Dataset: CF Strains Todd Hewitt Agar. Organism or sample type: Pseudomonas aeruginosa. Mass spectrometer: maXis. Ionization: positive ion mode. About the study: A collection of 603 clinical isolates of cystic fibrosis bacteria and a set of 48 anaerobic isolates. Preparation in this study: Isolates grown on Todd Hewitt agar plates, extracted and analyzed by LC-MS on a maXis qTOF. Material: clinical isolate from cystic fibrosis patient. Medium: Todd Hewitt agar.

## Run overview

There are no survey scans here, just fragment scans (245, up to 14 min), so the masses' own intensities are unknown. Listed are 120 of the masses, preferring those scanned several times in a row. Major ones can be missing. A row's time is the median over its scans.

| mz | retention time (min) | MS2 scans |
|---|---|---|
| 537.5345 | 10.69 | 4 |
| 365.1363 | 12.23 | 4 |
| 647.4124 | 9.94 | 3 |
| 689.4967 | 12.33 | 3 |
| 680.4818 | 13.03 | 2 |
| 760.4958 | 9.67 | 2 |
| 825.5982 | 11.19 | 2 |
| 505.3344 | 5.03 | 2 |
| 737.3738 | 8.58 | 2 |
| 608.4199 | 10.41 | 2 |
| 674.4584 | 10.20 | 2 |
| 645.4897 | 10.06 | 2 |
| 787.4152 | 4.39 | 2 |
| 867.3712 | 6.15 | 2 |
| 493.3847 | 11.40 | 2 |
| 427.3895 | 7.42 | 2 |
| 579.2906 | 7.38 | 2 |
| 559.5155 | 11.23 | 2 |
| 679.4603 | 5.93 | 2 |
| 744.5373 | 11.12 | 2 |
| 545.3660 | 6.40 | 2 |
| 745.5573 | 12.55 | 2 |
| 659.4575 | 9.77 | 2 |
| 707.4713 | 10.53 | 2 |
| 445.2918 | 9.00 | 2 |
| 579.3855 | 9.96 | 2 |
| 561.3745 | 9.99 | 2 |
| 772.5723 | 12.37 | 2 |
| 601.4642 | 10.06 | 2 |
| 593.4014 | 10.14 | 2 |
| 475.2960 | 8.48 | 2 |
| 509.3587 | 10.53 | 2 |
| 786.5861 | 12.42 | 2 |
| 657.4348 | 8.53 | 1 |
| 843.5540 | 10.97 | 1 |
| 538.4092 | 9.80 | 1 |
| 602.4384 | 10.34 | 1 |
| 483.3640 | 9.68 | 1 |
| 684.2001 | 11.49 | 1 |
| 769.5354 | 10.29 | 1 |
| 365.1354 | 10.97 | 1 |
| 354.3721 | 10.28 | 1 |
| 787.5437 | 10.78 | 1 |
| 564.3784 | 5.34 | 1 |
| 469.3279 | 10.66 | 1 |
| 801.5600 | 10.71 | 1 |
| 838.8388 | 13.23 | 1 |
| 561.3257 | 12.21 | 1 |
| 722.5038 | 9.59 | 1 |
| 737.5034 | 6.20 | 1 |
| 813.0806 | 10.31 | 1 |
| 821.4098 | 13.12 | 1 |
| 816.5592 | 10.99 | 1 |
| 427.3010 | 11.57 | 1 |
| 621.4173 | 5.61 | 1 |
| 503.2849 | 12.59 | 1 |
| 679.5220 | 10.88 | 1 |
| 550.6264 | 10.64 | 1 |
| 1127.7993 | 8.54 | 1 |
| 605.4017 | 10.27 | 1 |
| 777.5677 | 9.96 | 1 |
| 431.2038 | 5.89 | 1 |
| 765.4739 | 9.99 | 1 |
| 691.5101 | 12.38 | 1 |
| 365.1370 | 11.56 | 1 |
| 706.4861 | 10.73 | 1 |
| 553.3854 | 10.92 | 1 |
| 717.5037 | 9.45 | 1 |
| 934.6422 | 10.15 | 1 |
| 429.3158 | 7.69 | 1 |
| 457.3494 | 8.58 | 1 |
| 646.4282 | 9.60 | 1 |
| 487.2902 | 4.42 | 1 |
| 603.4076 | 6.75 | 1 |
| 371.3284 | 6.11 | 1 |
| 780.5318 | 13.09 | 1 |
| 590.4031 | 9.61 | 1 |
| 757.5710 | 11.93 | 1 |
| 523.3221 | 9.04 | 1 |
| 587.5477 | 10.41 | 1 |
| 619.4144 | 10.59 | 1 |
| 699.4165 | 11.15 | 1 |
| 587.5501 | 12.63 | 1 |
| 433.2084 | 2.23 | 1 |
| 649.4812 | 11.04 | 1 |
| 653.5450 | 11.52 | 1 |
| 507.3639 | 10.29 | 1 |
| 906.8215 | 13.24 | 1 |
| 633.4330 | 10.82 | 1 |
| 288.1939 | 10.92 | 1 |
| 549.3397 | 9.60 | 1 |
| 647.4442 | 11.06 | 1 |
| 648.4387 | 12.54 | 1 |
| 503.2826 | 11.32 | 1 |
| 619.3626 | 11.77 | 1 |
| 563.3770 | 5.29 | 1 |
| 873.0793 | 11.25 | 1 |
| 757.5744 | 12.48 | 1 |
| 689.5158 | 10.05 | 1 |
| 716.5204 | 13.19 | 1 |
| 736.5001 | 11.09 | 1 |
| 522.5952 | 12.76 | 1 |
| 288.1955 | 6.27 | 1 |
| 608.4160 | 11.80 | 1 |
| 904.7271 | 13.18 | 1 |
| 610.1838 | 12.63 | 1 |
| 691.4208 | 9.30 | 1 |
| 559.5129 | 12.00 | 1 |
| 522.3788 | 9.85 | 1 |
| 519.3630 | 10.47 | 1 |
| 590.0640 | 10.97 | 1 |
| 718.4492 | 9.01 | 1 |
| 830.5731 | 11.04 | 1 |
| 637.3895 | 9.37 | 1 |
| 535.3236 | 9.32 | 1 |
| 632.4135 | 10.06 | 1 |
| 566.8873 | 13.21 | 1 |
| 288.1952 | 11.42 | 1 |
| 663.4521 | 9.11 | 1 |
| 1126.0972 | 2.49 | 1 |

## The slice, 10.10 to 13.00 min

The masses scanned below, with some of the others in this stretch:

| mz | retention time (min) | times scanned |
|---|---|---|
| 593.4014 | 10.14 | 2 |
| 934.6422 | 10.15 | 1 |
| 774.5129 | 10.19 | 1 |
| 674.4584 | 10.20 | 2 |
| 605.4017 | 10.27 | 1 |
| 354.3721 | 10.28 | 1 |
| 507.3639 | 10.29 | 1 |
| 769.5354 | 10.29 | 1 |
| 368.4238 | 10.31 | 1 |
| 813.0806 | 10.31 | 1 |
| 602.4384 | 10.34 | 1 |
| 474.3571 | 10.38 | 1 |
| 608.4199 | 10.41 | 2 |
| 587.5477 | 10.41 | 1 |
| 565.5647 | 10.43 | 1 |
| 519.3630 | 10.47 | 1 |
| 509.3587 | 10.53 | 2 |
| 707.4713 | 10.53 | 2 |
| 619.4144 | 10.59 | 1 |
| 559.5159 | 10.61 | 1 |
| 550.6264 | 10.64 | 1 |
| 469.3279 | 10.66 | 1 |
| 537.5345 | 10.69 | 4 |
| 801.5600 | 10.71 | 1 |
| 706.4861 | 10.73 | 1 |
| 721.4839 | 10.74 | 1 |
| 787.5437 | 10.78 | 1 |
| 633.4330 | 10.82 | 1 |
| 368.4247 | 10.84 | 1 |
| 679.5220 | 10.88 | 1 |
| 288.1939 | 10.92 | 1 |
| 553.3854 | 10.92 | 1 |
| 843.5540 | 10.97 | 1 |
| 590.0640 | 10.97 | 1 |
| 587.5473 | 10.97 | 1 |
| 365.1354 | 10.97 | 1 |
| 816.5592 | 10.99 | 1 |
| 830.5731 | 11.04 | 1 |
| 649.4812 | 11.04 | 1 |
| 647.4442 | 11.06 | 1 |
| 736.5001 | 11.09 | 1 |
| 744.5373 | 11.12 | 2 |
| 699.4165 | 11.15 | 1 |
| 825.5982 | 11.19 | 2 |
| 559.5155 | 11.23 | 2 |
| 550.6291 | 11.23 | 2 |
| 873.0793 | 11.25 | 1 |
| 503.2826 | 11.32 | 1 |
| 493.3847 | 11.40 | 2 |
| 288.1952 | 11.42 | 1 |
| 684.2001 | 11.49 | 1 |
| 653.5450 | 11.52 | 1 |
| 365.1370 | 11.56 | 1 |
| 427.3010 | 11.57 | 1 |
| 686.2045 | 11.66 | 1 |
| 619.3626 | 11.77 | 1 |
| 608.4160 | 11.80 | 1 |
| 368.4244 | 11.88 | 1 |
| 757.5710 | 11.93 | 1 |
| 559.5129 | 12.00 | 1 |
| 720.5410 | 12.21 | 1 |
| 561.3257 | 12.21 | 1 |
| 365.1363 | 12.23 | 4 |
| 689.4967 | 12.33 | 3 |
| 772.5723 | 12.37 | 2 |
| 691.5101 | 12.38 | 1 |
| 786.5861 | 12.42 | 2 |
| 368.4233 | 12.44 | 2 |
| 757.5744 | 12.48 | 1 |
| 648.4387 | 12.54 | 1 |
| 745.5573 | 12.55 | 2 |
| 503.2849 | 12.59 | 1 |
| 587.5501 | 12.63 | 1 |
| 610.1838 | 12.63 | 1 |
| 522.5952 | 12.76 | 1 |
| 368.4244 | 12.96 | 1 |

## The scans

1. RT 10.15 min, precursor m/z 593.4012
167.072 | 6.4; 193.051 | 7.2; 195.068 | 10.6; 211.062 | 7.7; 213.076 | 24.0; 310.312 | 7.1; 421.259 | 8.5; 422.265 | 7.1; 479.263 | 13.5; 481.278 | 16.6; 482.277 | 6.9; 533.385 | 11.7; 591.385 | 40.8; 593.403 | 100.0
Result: Best ion formula, uncertain: C32H58NaO8+.

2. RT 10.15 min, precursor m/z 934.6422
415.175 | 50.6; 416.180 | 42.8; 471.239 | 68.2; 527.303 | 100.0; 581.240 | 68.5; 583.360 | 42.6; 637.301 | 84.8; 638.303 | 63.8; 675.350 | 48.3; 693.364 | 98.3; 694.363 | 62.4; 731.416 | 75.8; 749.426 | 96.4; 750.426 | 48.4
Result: Best ion formula, uncertain: C56H88NO10+. Another ion of the same compound would help confirm this.
Fragment ions:
- 749.426 = C44H61O10+ loss of C12H27N
- 693.364 = C40H53O10+
- 637.301 = C36H45O10+
- 583.360 = C35H51O7+
- 581.240 = C32H37O10+
- 415.175 = C23H27O7+

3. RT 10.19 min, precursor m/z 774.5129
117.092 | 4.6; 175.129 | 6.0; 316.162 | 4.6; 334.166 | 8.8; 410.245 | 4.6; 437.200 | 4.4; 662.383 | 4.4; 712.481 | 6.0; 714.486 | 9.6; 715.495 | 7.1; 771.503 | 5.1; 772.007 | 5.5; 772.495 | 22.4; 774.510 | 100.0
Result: Neutral losses: C2H4O2 to 714.486. Small ions: 117.092 C6H13O2+. No confident formula. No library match.

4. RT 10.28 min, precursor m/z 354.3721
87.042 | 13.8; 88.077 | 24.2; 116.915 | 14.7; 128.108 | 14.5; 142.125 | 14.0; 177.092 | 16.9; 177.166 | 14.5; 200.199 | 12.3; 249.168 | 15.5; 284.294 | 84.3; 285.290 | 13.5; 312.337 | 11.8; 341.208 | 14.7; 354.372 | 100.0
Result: C23H48NO+; most likely C23H47NO as [M+H]+. No structure assigned.
Fragment ions:
- 354.372 = C23H48NO+ precursor
- 284.294 = C18H38NO+ loss of C5H10
- 200.199 = C12H26NO+ loss of C11H22
- 128.108 = C7H14NO+
- 88.077 = C4H10NO+
Chance of each structure for C23H47NO [M+H]+:
- amylamine-C18:0, CCCCCCCCCCCCCCCCCC(=O)NCCCCC: 0.11
- N-undecyldodecanamide, CCCCCCCCCCCNC(=O)CCCCCCCCCCC: 0.06
- none of these: 0.83

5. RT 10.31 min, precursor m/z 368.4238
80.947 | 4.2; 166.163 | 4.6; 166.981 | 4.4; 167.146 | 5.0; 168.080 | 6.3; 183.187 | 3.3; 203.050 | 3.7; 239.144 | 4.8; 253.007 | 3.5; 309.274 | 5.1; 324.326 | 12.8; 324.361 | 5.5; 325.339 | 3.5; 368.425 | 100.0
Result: Best ion formula, uncertain: C25H54N+. A better scan would help confirm this.

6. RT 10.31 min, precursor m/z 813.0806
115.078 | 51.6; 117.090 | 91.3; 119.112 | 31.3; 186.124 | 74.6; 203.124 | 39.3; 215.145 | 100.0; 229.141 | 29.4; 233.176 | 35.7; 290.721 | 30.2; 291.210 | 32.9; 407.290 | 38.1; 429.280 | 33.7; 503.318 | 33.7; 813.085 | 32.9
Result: No confident formula. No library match.

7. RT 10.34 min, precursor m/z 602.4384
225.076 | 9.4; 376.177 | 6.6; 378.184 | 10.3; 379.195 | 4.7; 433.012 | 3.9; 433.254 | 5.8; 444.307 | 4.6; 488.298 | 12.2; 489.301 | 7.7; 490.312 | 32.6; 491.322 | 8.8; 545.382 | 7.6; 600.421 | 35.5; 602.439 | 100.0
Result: Best ion formula, uncertain: C34H61NNaO6+. A better scan would help confirm this.
Fragment ions:
- 602.439 = C34H61NNaO6+ precursor
- 545.382 = C31H54NaO6+ loss of C3H7N
- 490.312 = C26H45NNaO6+ loss of C8H16
- 488.298 = C26H43NNaO6+ loss of C8H18
- 444.307 = C25H43NNaO4+ loss of C9H18O2
- 433.254 = C23H38NaO6+ loss of C11H23N
- 378.184 = C18H29NNaO6+
- 225.076 = C11H13O5+

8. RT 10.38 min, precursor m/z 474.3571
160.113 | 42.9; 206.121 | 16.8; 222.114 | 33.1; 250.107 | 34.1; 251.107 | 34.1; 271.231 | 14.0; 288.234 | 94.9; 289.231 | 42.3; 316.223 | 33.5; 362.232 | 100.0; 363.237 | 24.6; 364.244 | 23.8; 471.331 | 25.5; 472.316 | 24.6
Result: Best ion formula, uncertain: C29H48NO4+. A better scan would help confirm this.
Fragment ions:
- 364.244 = C21H34NO4+ loss of C8H14
- 362.232 = C21H32NO4+ loss of C8H16
- 288.234 = C19H30NO+ loss of C10H18O3
- 251.107 = C17H15O2+
- 250.107 = C13H16NO4+
- 160.113 = C11H14N+

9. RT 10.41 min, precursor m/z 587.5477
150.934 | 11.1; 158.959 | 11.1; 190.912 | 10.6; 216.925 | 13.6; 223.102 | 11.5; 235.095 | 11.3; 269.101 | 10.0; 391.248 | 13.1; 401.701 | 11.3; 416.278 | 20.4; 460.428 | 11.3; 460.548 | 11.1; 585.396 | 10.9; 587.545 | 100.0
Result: Best ion formula, uncertain: C36H72N2NaO2+. Another ion of the same compound would help confirm this.

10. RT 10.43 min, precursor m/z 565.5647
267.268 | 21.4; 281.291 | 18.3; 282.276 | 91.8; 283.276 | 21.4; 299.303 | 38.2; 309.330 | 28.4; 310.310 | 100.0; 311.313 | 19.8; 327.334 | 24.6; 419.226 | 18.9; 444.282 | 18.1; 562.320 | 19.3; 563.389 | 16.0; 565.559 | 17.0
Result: Best ion formula, uncertain: C36H73N2O2+.

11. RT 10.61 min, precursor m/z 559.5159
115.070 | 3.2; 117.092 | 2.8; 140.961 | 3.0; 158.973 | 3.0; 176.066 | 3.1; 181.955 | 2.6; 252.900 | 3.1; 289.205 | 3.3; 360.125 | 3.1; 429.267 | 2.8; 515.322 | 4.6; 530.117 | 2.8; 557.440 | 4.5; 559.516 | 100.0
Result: Best ion formula, uncertain: C34H68N2NaO2+. Another ion of the same compound would help confirm this.

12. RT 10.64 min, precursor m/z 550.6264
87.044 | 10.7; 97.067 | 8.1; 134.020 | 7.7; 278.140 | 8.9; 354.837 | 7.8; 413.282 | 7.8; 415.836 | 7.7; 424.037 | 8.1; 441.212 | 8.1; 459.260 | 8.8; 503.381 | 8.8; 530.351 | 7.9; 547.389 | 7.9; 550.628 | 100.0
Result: Best ion formula, uncertain: C38H80N+. A better scan would help confirm this.

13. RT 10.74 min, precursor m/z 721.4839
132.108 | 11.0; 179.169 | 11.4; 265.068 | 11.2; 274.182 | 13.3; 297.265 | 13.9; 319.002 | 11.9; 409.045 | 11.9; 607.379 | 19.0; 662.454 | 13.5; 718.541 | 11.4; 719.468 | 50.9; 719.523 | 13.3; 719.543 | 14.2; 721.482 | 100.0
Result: Best ion formula, uncertain: C39H71NaO8P+. Another ion of the same compound would help confirm this.

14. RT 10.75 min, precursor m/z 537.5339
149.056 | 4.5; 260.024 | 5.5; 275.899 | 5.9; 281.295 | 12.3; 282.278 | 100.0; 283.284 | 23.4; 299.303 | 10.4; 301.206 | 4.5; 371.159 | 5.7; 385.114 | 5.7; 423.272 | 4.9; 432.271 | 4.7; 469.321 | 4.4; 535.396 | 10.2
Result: C34H69N2O2+; most likely C34H68N2O2 as [M+H]+. No structure assigned.
Fragment ions:
- 299.303 = C18H39N2O+
- 282.278 = C18H36NO+
- 281.295 = C18H37N2+
Chance of each structure for C34H68N2O2 [M+H]+:
- N-[2-(hexadecanoylamino)ethyl]hexadecanamide, CCCCCCCCCCCCCCCC(=O)NCCNC(=O)CCCCCCCCCCCCCCC: 0.29
- 2-hexyl-N-[2-(2-hexyldecanoylamino)ethyl]decanamide, CCCCCCCCC(CCCCCC)C(=O)NCCNC(=O)C(CCCCCC)CCCCCCCC: 0.05
- none of these: 0.66

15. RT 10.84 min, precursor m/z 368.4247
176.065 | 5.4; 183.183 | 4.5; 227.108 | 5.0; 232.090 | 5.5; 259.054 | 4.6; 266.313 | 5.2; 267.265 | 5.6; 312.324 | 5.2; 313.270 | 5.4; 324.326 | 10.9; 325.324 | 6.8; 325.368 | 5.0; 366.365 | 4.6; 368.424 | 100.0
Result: Best ion formula, uncertain: C25H54N+.

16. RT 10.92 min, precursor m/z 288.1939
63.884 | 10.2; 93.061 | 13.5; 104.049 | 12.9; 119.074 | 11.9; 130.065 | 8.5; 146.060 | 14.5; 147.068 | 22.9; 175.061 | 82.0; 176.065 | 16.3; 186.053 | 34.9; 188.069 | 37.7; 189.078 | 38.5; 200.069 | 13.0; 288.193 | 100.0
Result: Best ion formula, uncertain: C18H26NO2+.

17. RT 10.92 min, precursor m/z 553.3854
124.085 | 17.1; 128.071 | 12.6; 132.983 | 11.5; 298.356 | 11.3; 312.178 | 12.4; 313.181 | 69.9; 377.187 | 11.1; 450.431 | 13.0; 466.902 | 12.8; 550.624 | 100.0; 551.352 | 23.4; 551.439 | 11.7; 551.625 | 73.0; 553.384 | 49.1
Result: Best ion formula, uncertain: C33H54NaO5+. A better scan would help confirm this. Much of the strong signal is not assigned to this ion.

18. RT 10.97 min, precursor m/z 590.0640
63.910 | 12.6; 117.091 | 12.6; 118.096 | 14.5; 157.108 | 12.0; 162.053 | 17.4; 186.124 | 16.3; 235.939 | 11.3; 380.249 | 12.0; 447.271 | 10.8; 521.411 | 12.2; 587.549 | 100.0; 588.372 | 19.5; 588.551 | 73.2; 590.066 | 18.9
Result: Small ions: 118.096 C4H12N3O+. No confident formula. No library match.

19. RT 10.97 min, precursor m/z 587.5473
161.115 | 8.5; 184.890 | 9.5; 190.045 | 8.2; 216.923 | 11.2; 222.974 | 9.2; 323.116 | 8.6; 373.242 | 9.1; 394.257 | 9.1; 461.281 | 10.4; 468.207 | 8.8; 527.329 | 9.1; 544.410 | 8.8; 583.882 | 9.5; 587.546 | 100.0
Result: Best ion formula, uncertain: C36H72N2NaO2+. Another ion of the same compound would help confirm this.

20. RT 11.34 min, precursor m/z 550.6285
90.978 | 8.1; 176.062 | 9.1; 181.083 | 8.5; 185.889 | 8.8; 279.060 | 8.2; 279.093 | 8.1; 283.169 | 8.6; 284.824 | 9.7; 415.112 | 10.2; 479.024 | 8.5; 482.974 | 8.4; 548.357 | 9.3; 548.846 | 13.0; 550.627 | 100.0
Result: Best ion formula, uncertain: C38H80N+.

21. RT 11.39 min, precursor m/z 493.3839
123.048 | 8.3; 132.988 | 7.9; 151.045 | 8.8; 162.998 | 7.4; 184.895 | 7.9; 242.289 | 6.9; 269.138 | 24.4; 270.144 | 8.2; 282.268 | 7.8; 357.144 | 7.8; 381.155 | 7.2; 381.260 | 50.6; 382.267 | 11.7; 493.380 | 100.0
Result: Best ion formula, uncertain: C28H54NaO5+. A better scan would help confirm this.

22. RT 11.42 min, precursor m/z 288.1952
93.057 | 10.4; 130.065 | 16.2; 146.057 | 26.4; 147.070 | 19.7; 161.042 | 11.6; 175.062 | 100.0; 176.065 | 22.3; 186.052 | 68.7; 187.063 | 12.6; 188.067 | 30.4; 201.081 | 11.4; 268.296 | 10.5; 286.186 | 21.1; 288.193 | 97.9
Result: The ion is C18H26NO2+. A better scan would help confirm this.

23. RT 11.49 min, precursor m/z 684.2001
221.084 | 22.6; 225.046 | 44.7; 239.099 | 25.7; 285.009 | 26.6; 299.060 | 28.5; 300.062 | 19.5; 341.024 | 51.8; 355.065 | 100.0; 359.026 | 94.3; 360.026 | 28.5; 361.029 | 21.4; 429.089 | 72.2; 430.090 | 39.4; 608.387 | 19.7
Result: Likely siloxane background ion. A better scan would help confirm this.

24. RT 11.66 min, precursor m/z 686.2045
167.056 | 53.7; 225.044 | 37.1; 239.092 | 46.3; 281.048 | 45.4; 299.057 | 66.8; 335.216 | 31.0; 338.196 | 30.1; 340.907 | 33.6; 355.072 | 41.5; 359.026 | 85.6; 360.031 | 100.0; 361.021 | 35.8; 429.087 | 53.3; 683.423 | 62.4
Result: No confident formula. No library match.

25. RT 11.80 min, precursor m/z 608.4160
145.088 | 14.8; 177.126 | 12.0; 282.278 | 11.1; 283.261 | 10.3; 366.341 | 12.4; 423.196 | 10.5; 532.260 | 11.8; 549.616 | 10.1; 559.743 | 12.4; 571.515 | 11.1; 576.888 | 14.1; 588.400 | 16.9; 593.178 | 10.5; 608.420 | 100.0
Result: Best ion formula, uncertain: C38H55N3NaO2+. Another ion of the same compound would help confirm this.

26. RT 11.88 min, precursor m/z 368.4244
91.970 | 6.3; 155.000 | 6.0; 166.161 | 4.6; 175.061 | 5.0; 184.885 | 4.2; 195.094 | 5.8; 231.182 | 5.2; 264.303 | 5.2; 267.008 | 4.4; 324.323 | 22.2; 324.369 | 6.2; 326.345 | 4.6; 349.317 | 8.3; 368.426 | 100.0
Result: Best ion formula, uncertain: C25H54N+. A better scan would help confirm this.

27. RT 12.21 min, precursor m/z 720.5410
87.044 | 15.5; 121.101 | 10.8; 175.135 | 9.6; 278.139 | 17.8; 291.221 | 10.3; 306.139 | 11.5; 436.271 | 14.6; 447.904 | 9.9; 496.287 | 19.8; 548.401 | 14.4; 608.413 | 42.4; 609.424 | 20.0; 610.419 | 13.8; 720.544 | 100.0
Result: Small ions: 121.101 C9H13+, 87.044 C4H7O2+. Formula candidates: C42H74NO8+ 0.38. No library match.

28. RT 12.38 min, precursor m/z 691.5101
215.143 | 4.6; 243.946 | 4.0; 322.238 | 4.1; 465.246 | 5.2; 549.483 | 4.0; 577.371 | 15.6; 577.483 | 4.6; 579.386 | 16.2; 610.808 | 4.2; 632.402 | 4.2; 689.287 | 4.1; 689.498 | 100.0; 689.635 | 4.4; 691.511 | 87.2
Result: Best ion formula, uncertain: C39H72NaO8+. Another ion of the same compound would help confirm this.

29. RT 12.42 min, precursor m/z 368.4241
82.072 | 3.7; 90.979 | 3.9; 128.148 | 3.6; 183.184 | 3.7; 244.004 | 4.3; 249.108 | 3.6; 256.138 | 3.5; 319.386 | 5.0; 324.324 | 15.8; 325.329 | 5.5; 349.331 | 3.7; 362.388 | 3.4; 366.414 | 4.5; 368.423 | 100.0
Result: Best ion formula, uncertain: C25H54N+.

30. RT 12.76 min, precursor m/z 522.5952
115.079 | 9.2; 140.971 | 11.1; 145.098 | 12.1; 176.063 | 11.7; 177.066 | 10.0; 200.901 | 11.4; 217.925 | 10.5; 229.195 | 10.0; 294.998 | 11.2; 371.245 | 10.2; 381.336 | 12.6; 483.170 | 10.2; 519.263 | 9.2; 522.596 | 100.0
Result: Best ion formula, uncertain: C36H76N+. A better scan would help confirm this.

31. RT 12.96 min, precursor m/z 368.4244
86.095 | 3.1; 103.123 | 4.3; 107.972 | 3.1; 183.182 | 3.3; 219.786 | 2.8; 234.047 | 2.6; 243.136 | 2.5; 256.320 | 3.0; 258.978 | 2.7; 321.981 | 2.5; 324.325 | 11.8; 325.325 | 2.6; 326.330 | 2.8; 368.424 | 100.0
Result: Best ion formula, uncertain: C25H54N+.

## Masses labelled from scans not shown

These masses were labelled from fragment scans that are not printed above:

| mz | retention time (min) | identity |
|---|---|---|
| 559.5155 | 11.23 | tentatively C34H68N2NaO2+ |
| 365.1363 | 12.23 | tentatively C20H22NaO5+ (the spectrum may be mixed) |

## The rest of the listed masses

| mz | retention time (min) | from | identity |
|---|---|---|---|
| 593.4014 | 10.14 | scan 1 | tentatively C32H58NaO8+ |
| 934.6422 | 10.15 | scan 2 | tentatively C56H88NO10+ |
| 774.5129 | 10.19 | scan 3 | unlabelled |
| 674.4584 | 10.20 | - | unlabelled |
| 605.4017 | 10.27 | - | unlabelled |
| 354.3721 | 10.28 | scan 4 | probably C23H47NO [M+H]+ |
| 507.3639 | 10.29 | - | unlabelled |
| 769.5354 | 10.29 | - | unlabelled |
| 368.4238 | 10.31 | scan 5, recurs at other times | tentatively C25H54N+ (perhaps background, or a peak's tail) |
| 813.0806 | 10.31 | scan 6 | unlabelled |
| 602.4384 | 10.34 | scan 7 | tentatively C34H61NNaO6+ |
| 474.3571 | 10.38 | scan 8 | tentatively C29H48NO4+ |
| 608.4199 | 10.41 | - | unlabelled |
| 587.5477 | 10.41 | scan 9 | tentatively C36H72N2NaO2+ |
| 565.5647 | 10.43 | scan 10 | tentatively C36H73N2O2+ |
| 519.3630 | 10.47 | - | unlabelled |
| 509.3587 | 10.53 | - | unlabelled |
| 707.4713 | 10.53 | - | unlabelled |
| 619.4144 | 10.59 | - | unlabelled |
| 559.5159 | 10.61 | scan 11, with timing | probably [M+Na]+ of the molecule that gives 537.5345 (C34H68N2O2) |
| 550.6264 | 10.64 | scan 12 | tentatively C38H80N+ |
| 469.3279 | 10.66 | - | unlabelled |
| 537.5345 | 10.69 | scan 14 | probably C34H68N2O2 [M+H]+ |
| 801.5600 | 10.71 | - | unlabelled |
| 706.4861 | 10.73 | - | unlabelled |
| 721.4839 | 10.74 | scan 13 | tentatively C39H71NaO8P+ |
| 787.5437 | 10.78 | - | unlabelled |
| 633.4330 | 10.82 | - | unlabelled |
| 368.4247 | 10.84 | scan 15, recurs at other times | tentatively C25H54N+ (perhaps background, or a peak's tail) |
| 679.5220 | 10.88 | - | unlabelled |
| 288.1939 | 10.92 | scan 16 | tentatively C18H26NO2+ |
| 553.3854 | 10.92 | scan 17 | tentatively C33H54NaO5+ (the spectrum may be mixed) |
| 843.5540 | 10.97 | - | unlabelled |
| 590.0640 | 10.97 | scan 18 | unlabelled |
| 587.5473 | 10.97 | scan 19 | tentatively C36H72N2NaO2+ |
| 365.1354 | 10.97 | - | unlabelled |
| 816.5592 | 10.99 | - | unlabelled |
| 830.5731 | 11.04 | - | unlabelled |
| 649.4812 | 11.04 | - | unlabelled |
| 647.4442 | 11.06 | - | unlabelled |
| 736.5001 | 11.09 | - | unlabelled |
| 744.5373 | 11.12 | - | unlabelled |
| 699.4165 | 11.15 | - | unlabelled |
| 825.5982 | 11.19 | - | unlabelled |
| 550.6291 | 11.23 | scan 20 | tentatively C38H80N+ |
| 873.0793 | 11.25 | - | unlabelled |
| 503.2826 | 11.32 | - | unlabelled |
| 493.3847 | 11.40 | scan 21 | tentatively C28H54NaO5+ |
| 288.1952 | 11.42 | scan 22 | probably C18H26NO2+ |
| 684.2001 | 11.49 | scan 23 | probably a siloxane background ion |
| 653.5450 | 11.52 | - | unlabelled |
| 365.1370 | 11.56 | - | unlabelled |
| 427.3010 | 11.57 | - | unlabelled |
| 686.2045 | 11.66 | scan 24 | unlabelled |
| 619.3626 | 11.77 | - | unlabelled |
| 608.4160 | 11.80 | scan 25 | tentatively C38H55N3NaO2+ |
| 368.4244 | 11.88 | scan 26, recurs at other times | tentatively C25H54N+ (perhaps background, or a peak's tail) |
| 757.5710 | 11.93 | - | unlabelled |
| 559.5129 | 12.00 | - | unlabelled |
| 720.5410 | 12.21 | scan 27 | unlabelled |
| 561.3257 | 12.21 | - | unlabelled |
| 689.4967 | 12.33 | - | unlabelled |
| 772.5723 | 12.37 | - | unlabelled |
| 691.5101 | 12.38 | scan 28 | tentatively C39H72NaO8+ |
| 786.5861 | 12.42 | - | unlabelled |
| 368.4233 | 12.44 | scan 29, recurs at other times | tentatively C25H54N+ (perhaps background, or a peak's tail) |
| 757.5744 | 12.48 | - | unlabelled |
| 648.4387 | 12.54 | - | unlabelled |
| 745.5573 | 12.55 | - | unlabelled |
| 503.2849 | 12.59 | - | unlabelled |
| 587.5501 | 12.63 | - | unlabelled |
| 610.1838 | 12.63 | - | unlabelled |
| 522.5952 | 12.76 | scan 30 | tentatively C36H76N+ |
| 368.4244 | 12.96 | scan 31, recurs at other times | tentatively C25H54N+ (perhaps background, or a peak's tail) |

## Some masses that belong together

- At 10.69 min, 2 masses probably come from one molecule, C34H68N2O2: 537.5345 [M+H]+ and 559.5159 [M+Na]+.